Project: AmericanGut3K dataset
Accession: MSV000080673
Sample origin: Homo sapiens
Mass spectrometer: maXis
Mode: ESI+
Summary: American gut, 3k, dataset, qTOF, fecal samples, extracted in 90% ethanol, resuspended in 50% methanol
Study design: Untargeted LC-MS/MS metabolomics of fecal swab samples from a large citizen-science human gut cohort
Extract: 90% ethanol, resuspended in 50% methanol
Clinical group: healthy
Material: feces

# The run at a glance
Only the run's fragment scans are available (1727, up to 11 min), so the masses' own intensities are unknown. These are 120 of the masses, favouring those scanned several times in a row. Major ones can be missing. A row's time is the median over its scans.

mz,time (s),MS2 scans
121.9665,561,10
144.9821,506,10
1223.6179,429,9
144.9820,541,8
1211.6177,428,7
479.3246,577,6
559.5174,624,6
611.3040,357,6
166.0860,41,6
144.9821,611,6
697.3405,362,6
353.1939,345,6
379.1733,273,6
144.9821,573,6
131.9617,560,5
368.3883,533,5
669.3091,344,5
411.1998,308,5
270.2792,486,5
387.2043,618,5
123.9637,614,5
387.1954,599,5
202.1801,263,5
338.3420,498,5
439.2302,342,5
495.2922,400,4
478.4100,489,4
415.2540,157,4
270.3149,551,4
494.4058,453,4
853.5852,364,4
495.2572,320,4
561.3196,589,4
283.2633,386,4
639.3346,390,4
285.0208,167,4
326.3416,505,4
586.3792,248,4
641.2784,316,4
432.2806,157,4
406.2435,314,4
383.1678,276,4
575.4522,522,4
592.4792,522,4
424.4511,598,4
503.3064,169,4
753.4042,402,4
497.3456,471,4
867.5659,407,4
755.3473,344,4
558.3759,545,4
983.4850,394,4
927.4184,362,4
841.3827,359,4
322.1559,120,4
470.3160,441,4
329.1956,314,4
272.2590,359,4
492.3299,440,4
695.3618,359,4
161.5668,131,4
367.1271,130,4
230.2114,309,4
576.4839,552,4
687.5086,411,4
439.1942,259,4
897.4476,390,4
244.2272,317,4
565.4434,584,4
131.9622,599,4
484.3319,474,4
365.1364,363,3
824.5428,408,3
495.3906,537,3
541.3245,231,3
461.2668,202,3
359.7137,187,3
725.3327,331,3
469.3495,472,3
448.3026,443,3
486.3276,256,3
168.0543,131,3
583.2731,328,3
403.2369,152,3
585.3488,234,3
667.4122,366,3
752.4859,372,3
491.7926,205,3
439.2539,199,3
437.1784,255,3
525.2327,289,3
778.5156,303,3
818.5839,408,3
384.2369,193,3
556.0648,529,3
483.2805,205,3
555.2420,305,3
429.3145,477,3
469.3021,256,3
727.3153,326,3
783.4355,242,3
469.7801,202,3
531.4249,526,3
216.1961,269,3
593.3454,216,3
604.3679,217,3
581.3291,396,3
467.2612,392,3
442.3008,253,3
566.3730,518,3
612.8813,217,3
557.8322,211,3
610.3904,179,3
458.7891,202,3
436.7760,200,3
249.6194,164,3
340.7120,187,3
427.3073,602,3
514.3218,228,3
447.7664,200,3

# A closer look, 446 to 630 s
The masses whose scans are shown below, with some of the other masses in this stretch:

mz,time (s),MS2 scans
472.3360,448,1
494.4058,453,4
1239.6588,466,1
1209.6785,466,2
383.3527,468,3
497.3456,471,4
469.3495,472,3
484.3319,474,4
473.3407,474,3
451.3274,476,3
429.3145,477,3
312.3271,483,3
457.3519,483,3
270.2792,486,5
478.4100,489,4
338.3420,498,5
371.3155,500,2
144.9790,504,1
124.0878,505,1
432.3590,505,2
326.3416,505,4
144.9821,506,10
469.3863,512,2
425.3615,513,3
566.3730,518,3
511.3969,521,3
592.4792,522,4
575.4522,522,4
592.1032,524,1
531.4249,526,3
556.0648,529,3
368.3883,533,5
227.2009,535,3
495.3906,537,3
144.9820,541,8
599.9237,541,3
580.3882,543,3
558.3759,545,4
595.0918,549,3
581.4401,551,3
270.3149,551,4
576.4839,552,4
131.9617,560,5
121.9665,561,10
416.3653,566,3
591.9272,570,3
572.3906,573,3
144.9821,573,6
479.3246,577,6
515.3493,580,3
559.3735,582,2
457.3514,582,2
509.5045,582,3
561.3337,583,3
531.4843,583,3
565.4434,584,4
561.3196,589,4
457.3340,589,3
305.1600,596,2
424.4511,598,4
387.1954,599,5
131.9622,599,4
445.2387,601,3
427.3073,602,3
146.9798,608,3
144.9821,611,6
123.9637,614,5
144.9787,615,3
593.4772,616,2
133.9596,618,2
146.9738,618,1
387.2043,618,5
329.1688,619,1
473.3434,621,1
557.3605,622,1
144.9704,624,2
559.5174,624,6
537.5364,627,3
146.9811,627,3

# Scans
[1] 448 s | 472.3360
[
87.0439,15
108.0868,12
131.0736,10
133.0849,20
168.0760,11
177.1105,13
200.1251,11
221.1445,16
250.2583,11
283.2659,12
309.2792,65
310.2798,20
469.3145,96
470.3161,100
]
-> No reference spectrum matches. No formula scored well. By mass alone: 168.0760 C7H10N3O2+, 87.0439 C4H7O2+.

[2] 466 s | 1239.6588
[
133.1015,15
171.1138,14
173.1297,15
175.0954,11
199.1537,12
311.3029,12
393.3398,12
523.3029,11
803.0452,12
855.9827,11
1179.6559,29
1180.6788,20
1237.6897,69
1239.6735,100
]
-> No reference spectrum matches. No formula scored well.

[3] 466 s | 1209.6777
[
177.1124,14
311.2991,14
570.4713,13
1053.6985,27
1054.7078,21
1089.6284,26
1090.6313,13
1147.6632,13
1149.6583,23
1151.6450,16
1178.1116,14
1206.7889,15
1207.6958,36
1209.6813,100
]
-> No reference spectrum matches. No formula scored well. Losses from the precursor: C2H4O2 to 1149.6583.

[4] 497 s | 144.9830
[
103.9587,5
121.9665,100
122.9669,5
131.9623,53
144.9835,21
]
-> Tentative composition C5H2N2NaS+. A better scan would help confirm this. Some main peaks are unassigned, so the spectrum may be mixed.

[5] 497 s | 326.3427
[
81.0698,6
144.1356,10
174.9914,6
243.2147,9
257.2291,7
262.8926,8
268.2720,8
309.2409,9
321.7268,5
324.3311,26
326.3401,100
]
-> Tentative composition C21H44NO+. A better scan would help confirm this.

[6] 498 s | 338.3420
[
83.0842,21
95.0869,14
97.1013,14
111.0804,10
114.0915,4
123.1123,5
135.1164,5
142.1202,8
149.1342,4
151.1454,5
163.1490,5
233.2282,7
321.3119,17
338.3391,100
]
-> The ion is C22H44NO+. A better scan would help confirm this.

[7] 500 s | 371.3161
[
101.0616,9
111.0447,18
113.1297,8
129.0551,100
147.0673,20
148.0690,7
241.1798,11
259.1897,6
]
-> The ion is C22H43O4+. A better scan would help confirm this.
Peak formulas, by exact mass:
  111.0447 C6H7O2+
  129.0551 C6H9O3+
  241.1798 C14H25O3+
  259.1897 C14H27O4+

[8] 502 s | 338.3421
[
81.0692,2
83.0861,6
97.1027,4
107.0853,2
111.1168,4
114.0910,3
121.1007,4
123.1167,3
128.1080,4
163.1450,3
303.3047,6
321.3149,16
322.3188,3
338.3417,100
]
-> A weak lead: FA 22:1 amide, C22H43NO, [M+H]+.
Peak formulas, by exact mass:
  81.0692 C6H9+
  83.0861 C6H11+
  107.0853 C8H11+
  111.1168 C8H15+
  114.0910 C6H12NO+
  121.1007 C9H13+
  123.1167 C9H15+
  303.3047 C22H39+
  321.3149 C22H41O+
  338.3417 C22H44NO+ precursor

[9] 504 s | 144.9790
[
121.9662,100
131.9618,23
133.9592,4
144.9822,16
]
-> Likely inorganic or metal-containing ion.

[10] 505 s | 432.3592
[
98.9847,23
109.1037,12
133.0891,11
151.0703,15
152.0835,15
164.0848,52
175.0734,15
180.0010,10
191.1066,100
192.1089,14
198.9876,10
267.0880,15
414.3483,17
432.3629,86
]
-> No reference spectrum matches. No formula scored well. Losses from the precursor: H2O to 414.3483.

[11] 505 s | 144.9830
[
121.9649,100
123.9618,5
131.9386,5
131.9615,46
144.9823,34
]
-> Tentative composition C5H2N2NaS+. A better scan would help confirm this. Some main peaks are unassigned, so the spectrum may be mixed.

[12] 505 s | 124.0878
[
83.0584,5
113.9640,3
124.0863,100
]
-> Tentative composition C6H10N3+. A better scan would help confirm this.

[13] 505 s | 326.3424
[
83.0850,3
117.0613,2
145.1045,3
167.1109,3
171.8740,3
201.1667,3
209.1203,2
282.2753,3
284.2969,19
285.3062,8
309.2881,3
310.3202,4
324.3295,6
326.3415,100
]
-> Tentative composition C21H44NO+.

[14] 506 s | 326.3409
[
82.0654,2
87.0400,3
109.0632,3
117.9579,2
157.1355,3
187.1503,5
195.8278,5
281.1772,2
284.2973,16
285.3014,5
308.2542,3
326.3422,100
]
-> The ion is C21H44NO+. A better scan would help confirm this.

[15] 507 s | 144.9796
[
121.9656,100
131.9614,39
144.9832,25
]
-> Likely inorganic or metal-containing ion.

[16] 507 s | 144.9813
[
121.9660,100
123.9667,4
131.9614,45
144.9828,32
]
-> Likely inorganic or metal-containing ion.

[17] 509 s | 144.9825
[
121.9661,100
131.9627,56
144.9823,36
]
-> Likely inorganic or metal-containing ion.

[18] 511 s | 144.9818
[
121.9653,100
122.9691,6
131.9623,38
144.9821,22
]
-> Likely inorganic or metal-containing ion.

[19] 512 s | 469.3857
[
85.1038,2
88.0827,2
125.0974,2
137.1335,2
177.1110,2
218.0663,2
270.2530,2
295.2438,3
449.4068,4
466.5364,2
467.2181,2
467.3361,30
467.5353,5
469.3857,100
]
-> Tentative composition C26H54NaO5+. Another ion of the same compound would help confirm this.

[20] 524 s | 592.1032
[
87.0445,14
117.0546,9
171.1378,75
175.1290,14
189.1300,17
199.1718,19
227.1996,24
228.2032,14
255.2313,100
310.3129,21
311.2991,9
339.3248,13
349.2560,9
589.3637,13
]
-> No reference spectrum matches. No formula scored well. By mass alone: 117.0546 C5H9O3+, 87.0445 C4H7O2+.

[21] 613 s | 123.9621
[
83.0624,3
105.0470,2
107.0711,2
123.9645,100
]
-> Likely inorganic or metal-containing ion. A better scan would help confirm this.

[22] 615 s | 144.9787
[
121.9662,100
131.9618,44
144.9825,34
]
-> Likely inorganic or metal-containing ion.

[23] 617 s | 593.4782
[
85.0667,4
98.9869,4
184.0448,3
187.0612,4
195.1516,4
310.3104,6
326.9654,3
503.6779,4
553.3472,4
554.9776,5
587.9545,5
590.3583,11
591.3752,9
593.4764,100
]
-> Tentative composition C36H65O6+. A better scan would help confirm this.

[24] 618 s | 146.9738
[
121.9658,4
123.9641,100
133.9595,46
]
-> Likely inorganic or metal-containing ion.

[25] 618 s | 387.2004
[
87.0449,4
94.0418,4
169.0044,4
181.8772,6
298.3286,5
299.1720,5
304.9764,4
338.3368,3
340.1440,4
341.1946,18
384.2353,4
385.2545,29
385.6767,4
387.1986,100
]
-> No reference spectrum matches. No formula scored well. Losses from the precursor: CH2O2 to 341.1946. By mass alone: 87.0449 C4H7O2+.

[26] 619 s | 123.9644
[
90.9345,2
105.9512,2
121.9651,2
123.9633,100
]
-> Likely inorganic or metal-containing ion. A better scan would help confirm this.

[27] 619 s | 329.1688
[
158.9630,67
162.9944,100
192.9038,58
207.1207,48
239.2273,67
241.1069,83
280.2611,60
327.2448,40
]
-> Tentative composition C19H25N2OS+.

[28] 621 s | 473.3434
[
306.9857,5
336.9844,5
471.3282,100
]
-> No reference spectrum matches. Ranked ion formulas (unconfirmed): C24H50NaO7+ 0.10.

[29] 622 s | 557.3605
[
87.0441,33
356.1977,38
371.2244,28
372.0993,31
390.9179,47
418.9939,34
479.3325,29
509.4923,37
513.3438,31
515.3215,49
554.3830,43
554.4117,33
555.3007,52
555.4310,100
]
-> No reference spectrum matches. No formula scored well. By mass alone: 87.0441 C4H7O2+.

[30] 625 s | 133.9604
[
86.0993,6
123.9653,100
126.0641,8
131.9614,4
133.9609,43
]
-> Likely inorganic or metal-containing ion. A better scan would help confirm this.

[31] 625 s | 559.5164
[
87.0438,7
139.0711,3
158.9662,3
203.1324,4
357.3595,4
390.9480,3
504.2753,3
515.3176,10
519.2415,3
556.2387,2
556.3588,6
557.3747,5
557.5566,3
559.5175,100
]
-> Tentative composition C34H68N2NaO2+. Another ion of the same compound would help confirm this.

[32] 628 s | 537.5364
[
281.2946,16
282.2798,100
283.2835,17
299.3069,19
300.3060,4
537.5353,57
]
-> [M+H]+ of C34H68N2O2; a weak lead is N-[2-(hexadecanoylamino)ethyl]hexadecanamide, CCCCCCCCCCCCCCCC(=O)NCCNC(=O)CCCCCCCCCCCCCCC or something close to it. Likely class: Fatty Acyls.
Peak formulas, by exact mass:
  281.2946 C18H37N2+
  282.2798 C18H36NO+
  299.3069 C18H39N2O+
  537.5353 C34H69N2O2+ precursor

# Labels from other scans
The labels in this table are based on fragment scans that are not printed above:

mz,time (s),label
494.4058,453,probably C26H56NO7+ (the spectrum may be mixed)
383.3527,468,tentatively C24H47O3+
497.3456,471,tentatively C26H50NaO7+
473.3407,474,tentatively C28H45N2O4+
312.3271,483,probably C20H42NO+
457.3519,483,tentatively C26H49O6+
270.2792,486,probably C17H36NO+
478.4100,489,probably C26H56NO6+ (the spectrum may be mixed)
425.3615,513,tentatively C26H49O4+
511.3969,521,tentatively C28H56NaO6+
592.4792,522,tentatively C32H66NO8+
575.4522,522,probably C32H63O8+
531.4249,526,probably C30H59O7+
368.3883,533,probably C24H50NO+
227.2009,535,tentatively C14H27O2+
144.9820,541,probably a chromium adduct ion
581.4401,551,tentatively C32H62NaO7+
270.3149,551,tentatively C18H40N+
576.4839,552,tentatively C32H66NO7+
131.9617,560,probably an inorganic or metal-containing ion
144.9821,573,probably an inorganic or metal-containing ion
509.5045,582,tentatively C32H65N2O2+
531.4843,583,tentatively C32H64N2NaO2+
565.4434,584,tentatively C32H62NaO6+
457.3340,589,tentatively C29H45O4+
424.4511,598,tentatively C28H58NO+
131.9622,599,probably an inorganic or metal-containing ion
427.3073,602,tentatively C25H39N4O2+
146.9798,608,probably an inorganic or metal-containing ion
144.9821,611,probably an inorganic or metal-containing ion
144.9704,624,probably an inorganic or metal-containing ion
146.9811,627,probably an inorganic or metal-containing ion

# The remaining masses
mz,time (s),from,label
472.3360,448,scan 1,unknown
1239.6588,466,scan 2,unknown
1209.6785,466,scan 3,unknown
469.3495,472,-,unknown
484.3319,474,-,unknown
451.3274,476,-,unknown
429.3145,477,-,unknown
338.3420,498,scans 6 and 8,"tentatively FA 22:1 amide, C22H43NO [M+H]+, usually a lab contaminant"
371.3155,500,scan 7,probably C22H43O4+
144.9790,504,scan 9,probably an inorganic or metal-containing ion
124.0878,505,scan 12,tentatively C6H10N3+
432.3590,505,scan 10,unknown
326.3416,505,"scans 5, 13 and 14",tentatively C21H44NO+
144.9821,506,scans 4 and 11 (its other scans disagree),tentatively C5H2N2NaS+ (the spectrum may be mixed)
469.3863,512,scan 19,tentatively C26H54NaO5+
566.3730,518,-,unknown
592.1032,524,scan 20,unknown
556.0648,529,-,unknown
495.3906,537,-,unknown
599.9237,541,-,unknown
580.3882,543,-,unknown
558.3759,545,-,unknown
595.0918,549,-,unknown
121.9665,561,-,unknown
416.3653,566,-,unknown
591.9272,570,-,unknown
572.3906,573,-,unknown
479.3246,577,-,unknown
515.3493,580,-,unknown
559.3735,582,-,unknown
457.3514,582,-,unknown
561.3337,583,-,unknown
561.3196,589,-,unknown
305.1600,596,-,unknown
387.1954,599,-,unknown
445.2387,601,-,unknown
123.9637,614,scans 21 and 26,probably an inorganic or metal-containing ion
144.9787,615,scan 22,probably an inorganic or metal-containing ion
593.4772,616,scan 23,tentatively C36H65O6+
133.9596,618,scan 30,probably an inorganic or metal-containing ion
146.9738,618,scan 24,probably an inorganic or metal-containing ion
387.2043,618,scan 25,unknown
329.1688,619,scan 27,tentatively C19H25N2OS+
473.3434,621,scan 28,unknown
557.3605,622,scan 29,unknown
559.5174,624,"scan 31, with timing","probably [M+Na]+ of the molecule that gives 537.5364 (tentatively N-[2-(hexadecanoylamino)ethyl]hexadecanamide or an isomer), usually a lab contaminant"
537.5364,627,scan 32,"tentatively N-[2-(hexadecanoylamino)ethyl]hexadecanamide or an isomer, C34H68N2O2 [M+H]+, usually a lab contaminant"

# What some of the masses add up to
- At 627 s, 2 masses probably come from one molecule, tentatively N-[2-(hexadecanoylamino)ethyl]hexadecanamide or an isomer (C34H68N2O2), usually a lab contaminant: 537.5364 [M+H]+ and 559.5174 [M+Na]+.